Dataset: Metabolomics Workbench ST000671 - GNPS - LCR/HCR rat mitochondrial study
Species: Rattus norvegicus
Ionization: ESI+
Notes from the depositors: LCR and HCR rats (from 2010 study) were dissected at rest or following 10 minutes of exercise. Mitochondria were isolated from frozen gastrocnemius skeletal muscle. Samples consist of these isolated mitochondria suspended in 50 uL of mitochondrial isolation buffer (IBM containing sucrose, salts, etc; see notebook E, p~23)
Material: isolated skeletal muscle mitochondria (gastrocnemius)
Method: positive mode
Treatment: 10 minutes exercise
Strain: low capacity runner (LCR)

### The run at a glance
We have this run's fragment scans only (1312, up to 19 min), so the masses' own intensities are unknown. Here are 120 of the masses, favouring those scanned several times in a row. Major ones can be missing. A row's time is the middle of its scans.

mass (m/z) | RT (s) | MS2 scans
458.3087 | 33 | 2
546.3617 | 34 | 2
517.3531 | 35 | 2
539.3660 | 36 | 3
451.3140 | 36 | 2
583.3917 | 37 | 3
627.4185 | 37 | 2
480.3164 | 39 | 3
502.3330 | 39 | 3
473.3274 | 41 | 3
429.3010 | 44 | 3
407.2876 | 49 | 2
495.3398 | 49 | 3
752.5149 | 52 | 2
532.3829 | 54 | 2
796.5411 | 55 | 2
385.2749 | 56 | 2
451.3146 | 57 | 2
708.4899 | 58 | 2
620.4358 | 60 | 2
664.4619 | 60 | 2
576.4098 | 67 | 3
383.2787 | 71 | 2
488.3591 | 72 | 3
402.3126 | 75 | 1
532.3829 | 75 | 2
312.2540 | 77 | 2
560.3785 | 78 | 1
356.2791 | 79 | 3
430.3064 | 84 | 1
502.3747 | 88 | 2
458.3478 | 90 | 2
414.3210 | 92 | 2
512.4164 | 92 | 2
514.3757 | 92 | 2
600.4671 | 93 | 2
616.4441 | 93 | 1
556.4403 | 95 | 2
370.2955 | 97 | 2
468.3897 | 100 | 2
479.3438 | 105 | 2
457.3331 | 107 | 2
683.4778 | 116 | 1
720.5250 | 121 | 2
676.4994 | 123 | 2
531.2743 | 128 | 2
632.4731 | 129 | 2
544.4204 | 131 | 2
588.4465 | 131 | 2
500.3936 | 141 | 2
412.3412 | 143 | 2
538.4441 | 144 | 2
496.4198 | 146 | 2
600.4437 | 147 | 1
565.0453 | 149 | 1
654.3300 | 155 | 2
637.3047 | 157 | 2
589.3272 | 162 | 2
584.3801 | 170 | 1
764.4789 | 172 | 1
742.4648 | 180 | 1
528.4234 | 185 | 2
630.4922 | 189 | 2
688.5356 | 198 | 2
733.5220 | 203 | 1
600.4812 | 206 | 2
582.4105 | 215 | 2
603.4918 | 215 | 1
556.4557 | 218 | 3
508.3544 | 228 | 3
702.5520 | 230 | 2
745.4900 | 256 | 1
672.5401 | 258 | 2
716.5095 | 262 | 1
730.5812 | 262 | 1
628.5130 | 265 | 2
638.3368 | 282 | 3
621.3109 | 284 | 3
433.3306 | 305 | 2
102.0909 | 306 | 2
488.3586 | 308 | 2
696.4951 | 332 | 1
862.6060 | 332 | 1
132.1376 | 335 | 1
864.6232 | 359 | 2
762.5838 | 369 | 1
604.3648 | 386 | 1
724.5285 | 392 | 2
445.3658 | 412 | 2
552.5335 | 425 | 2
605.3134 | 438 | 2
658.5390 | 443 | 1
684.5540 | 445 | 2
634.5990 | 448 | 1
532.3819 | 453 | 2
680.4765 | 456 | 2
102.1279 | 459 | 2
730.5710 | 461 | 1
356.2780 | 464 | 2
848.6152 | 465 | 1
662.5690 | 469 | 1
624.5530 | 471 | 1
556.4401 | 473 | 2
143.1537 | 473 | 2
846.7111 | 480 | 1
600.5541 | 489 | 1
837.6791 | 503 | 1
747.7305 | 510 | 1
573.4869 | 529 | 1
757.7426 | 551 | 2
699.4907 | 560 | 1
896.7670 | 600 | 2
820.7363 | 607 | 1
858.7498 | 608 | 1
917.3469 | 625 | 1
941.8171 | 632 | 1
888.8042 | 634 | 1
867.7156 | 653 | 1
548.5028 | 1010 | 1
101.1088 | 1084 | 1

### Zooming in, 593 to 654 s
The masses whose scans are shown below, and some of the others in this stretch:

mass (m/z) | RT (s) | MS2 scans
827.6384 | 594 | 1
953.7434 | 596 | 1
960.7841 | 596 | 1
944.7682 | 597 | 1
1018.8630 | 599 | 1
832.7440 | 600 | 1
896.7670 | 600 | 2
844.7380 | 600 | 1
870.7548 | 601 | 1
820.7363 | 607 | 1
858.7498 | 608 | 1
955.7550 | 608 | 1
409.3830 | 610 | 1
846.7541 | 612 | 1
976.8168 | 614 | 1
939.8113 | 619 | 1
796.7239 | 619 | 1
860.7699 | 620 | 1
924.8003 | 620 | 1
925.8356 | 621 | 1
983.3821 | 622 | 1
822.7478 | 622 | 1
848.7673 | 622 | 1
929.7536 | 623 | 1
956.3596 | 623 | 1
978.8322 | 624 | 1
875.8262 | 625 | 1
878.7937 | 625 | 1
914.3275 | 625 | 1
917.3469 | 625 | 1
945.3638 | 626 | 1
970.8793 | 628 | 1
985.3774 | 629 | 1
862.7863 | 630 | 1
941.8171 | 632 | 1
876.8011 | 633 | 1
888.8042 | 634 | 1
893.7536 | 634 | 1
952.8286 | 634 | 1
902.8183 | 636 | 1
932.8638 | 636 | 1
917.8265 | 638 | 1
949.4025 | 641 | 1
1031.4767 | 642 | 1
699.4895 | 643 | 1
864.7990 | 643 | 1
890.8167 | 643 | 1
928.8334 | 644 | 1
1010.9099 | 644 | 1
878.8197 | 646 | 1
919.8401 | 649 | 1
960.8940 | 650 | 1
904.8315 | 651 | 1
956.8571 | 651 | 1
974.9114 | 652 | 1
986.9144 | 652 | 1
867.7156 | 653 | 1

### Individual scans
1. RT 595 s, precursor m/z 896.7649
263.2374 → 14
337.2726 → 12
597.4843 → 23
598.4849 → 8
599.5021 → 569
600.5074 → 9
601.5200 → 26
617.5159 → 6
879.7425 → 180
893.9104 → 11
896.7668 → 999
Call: [M+NH4]+ of TG 54:6, C57H98O6 (rule-based lipid annotation).
Fragment ions:
  597.4843 C39H65O4+
  599.5021 C39H67O4+
  601.5200 C39H69O4+
  879.7425 C57H99O6+ (NH3 lost)
  896.7668 precursor

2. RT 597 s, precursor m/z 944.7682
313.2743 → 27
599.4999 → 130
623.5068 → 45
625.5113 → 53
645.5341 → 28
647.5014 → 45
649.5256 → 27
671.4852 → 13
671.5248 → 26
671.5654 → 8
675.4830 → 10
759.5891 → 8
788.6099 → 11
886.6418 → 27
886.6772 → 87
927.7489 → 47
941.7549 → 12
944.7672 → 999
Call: The ion is C61H102NO6+.
Fragment ions:
  313.2743 C19H37O3+
  599.4999 C39H67O4+
  625.5113 C40H67NO4+•
  645.5341 C40H71NO5+•
  647.5014 C43H67O4+
  649.5256 C39H71NO6+•
  671.5248 C42H71O6+
  759.5891 C50H79O5+ (C11H23NO lost)
  927.7489 C61H99O6+ (NH3 lost)
  944.7672 precursor

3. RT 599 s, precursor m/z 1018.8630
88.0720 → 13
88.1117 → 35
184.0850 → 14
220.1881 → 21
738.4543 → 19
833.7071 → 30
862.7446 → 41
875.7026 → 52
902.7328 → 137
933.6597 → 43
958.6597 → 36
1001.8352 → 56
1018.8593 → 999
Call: Losses from the precursor: NH3 to 1001.8352. Low-mass fragments fit 88.1117 C5H14N+.

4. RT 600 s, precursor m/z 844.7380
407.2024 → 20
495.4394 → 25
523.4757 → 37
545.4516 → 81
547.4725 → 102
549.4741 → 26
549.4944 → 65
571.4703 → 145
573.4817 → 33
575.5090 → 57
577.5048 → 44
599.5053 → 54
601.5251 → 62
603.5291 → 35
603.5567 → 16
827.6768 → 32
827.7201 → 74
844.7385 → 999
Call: The ion is C53H98NO6+.
Fragment ions:
  495.4394 C31H59O4+
  547.4725 C35H63O4+
  571.4703 C37H63O4+
  577.5048 C36H67NO4+•
  599.5053 C39H67O4+
  603.5567 C36H75O6+
  844.7385 precursor

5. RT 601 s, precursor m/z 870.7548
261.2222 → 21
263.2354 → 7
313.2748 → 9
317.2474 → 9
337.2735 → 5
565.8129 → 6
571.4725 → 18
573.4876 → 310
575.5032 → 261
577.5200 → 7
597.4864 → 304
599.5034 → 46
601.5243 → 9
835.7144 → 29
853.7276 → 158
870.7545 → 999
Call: [M+NH4]+ of TG 52:5, C55H96O6 (rule-based lipid annotation). Only the total of carbons and double bonds is known.
Fragment ions:
  261.2222 C18H29O+
  571.4725 C37H63O4+
  573.4876 C37H65O4+
  575.5032 C37H67O4+
  597.4864 C39H65O4+
  599.5034 C39H67O4+
  835.7144 C55H95O5+ (H2O + NH3 lost)
  853.7276 C55H97O6+ (NH3 lost)
  870.7545 precursor

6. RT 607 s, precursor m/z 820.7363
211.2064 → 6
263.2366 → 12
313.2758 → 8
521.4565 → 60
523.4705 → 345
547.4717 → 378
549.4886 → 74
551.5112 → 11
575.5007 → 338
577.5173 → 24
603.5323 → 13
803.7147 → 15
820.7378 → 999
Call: Lipid: TG 48:2 (C51H94O6, [M+NH4]+).
Fragment ions:
  521.4565 C33H61O4+
  523.4705 C33H63O4+
  547.4717 C35H63O4+
  549.4886 C35H65O4+
  575.5007 C37H67O4+
  577.5173 C37H69O4+
  803.7147 C51H95O6+ (NH3 lost)
  820.7378 precursor

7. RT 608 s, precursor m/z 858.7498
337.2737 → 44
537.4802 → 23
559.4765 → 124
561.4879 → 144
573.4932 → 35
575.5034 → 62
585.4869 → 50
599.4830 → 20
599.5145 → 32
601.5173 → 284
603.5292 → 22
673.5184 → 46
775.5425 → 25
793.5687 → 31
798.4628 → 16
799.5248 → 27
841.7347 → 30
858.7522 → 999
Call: [M+NH4]+ of TG 51:4, C54H96O6 (rule-based lipid annotation). Only the total of carbons and double bonds is known.
Fragment ions:
  337.2737 C21H37O3+
  559.4765 C36H63O4+
  561.4879 C36H65O4+
  575.5034 C37H67O4+
  585.4869 C38H65O4+
  601.5173 C39H69O4+
  841.7347 C54H97O6+ (NH3 lost)
  858.7522 precursor

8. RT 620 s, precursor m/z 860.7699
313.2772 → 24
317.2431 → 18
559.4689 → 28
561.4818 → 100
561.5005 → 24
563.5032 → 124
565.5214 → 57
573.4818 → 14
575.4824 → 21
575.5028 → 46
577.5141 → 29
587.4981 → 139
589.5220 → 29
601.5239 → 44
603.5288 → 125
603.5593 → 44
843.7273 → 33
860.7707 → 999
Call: The ion is C54H102NO6+.

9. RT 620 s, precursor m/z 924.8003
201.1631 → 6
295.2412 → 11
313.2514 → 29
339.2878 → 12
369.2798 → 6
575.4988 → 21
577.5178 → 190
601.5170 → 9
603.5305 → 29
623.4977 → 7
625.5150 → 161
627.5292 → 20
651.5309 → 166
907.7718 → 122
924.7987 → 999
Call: triacylglycerol; TG 56:6; C59H102O6; [M+NH4]+. Only the total of carbons and double bonds is known.
Fragment ions:
  295.2412 C22H31+
  313.2514 C22H33O+
  339.2878 C21H39O3+
  577.5178 C37H69O4+
  601.5170 C39H69O4+
  625.5150 C41H69O4+
  651.5309 C43H71O4+
  907.7718 C59H103O6+ (NH3 lost)
  924.7987 precursor

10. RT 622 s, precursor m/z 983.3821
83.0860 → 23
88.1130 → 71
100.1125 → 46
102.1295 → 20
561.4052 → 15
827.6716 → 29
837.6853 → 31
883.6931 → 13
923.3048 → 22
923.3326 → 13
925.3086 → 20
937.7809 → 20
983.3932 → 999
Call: Low-mass fragments fit 100.1125 C6H14N+, 88.1130 C5H14N+, 83.0860 C6H11+.

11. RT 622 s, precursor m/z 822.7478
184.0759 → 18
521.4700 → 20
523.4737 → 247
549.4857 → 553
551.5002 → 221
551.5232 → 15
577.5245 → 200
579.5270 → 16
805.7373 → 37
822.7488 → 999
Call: Likely formula C51H96O6 ([M+NH4]+, ion C51H100NO6+).
Fragment ions:
  523.4737 C33H63O4+
  549.4857 C35H65O4+
  551.5002 C35H67O4+
  822.7488 precursor

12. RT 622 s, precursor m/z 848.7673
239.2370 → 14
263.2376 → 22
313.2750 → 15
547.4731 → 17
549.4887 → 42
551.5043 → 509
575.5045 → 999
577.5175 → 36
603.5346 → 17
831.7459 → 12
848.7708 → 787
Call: [M+NH4]+ of TG 50:2, C53H98O6 (rule-based lipid annotation). Sum composition; the individual chains are not resolved.
Fragment ions:
  549.4887 C35H65O4+
  551.5043 C35H67O4+
  575.5045 C37H67O4+
  848.7708 precursor

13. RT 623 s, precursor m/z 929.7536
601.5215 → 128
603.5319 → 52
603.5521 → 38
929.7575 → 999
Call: Comes out with scan 9, and together they fit one molecule, C59H102O6, as [M+NH4]+ there and [M+Na]+ here. The ion is then C59H102NaO6+.

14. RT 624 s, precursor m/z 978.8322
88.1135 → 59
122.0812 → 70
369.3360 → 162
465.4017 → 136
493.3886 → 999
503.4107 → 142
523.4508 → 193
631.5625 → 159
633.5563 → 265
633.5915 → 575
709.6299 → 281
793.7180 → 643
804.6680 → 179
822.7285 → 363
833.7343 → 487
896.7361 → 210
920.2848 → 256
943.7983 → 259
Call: Losses from the precursor: H2O + NH3 to 943.7983. Low-mass fragments fit 122.0812 C4H12NO3+.

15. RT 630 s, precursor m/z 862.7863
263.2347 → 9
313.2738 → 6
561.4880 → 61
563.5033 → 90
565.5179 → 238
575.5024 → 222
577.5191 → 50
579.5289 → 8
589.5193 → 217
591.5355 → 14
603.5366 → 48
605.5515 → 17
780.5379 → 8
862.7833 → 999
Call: triacylglycerol; TG 51:2; C54H100O6; [M+NH4]+.
Fragment ions:
  561.4880 C36H65O4+
  563.5033 C36H67O4+
  565.5179 C36H69O4+
  575.5024 C37H67O4+
  577.5191 C37H69O4+
  589.5193 C38H69O4+
  591.5355 C38H71O4+
  603.5366 C39H71O4+
  605.5515 C39H73O4+
  862.7833 precursor

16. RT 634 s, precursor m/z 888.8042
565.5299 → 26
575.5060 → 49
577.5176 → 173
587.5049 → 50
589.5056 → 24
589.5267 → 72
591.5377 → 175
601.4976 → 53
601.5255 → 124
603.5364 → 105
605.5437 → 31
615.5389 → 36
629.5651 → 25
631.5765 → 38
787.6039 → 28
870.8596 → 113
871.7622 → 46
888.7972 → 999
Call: The ion is C56H106NO6+. Class: Glycerolipids.
Fragment ions:
  575.5060 C37H67O4+
  577.5176 C37H69O4+
  587.5049 C38H67O4+
  589.5056 C37H67NO4+•
  591.5377 C38H71O4+
  603.5364 C39H71O4+
  615.5389 C40H71O4+
  888.7972 precursor

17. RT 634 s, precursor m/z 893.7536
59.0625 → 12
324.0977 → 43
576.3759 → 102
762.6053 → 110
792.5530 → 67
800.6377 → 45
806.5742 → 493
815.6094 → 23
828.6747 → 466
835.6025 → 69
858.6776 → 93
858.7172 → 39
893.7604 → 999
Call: The ion is C56H102NaO6+. Another ion of the same compound would help confirm this.

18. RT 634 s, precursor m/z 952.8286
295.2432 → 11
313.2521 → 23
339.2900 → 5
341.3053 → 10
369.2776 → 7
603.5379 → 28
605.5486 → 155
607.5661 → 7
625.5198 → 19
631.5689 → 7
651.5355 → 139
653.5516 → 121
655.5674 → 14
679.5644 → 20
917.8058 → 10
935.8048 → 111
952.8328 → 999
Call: Lipid: TG 58:6 (C61H106O6, [M+NH4]+).
Fragment ions:
  295.2432 C22H31+
  313.2521 C22H33O+
  341.3053 C21H41O3+
  369.2776 C25H37O2+
  605.5486 C39H73O4+
  607.5661 C39H75O4+
  625.5198 C41H69O4+
  631.5689 C41H75O4+
  651.5355 C43H71O4+
  653.5516 C43H73O4+
  655.5674 C43H75O4+
  679.5644 C45H75O4+
  935.8048 C61H107O6+ (NH3 lost)
  952.8328 precursor

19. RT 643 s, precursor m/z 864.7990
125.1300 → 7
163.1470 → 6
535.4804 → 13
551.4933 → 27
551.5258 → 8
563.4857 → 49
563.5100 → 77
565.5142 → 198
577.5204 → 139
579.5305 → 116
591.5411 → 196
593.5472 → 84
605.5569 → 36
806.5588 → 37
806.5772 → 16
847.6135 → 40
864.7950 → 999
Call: Lipid: TG 51:1 (C54H102O6, [M+NH4]+). Sum composition; the individual chains are not resolved.
Fragment ions:
  577.5204 C37H69O4+
  593.5472 C38H73O4+
  864.7950 precursor

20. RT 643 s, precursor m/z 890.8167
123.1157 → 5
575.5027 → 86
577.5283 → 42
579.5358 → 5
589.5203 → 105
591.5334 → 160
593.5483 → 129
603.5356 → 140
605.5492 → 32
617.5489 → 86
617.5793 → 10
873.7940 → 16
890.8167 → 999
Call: Lipid: TG 53:2 (C56H104O6, [M+NH4]+). Sum composition; the individual chains are not resolved.
Fragment ions:
  575.5027 C37H67O4+
  589.5203 C38H69O4+
  591.5334 C38H71O4+
  593.5483 C38H73O4+
  603.5356 C39H71O4+
  605.5492 C39H73O4+
  617.5489 C40H73O4+
  873.7940 C56H105O6+ (NH3 lost)
  890.8167 precursor

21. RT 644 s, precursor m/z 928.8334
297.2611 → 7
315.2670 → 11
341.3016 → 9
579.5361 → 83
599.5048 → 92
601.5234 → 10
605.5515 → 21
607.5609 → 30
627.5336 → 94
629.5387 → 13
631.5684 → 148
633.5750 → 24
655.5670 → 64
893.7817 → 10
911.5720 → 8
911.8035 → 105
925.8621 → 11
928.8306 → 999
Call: Lipid: TG 56:4 (C59H106O6, [M+NH4]+).
Fragment ions:
  315.2670 C22H35O+
  579.5361 C37H71O4+
  599.5048 C39H67O4+
  601.5234 C39H69O4+
  605.5515 C39H73O4+
  627.5336 C41H71O4+
  631.5684 C41H75O4+
  655.5670 C43H75O4+
  911.8035 C59H107O6+ (NH3 lost)
  928.8306 precursor

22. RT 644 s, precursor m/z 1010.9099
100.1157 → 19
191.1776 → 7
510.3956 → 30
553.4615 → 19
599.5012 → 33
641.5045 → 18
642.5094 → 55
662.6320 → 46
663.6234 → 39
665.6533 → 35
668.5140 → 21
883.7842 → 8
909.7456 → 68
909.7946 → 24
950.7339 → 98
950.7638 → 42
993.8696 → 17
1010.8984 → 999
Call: Ion formula probably C65H120NO6+.

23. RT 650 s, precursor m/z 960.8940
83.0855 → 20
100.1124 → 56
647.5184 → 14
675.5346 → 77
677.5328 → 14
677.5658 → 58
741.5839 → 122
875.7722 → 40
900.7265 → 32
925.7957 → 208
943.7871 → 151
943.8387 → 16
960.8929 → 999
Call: Ion formula probably C61H118NO6+.

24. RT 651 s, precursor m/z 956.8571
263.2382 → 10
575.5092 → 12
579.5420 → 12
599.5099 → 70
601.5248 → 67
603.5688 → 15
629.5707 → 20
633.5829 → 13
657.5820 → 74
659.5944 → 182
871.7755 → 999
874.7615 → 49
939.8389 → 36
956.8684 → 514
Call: Likely formula C61H110O6 ([M+NH4]+, ion C61H114NO6+).
Fragment ions:
  657.5820 C43H77O4+
  659.5944 C43H79O4+
  871.7755 C56H103O6+ (C5H11N lost)
  956.8684 precursor

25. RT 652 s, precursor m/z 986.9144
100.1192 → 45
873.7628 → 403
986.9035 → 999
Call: Ion formula probably C63H120NO6+. This scan alone may not settle the call.

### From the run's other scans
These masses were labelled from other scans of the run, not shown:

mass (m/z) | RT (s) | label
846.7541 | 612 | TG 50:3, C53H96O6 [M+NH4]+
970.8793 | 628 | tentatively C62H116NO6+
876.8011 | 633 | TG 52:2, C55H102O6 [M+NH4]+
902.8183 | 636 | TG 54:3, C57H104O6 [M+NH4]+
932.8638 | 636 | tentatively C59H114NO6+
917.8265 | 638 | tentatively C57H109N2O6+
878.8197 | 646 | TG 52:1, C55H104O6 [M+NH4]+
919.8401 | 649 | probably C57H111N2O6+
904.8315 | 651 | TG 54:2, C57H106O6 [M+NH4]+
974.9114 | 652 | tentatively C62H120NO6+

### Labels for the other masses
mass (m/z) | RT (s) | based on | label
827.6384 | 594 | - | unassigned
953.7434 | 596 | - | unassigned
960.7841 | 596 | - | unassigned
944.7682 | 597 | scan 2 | C61H102NO6+
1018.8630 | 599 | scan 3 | unassigned
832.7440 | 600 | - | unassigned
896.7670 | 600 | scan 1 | TG 54:6, C57H98O6 [M+NH4]+
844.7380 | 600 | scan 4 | C53H98NO6+
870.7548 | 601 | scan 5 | TG 52:5, C55H96O6 [M+NH4]+
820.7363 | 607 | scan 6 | TG 48:2, C51H94O6 [M+NH4]+
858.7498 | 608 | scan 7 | TG 51:4, C54H96O6 [M+NH4]+
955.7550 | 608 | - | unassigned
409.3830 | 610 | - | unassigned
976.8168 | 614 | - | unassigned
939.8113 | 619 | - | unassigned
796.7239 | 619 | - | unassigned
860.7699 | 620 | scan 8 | probably C54H102NO6+
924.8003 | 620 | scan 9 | TG 56:6, C59H102O6 [M+NH4]+
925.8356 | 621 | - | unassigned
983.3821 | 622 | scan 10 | unassigned
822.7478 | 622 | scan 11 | probably C51H96O6 [M+NH4]+
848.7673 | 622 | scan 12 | TG 50:2, C53H98O6 [M+NH4]+
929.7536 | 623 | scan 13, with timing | probably [M+Na]+ of the molecule that gives 924.8003 (TG 56:6)
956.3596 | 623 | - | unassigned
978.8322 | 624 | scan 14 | unassigned
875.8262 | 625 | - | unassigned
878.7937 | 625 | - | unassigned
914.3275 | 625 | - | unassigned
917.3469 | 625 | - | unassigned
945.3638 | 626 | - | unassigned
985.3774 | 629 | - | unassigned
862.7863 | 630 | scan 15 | TG 51:2, C54H100O6 [M+NH4]+
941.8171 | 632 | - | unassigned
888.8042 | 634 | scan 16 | C56H106NO6+
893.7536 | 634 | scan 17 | probably C56H102NaO6+
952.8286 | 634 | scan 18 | TG 58:6, C61H106O6 [M+NH4]+
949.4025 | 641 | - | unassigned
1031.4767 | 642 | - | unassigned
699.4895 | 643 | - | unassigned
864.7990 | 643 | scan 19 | TG 51:1, C54H102O6 [M+NH4]+
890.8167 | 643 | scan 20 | TG 53:2, C56H104O6 [M+NH4]+
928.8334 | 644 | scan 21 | TG 56:4, C59H106O6 [M+NH4]+
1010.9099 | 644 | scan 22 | tentatively C65H120NO6+
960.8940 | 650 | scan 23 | tentatively C61H118NO6+
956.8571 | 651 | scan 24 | probably C61H110O6 [M+NH4]+
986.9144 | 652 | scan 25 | tentatively C63H120NO6+
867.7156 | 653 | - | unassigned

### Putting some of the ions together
- At 620 s, 2 masses probably come from one molecule, TG 56:6 (C59H102O6): 924.8003 [M+NH4]+ and 929.7536 [M+Na]+.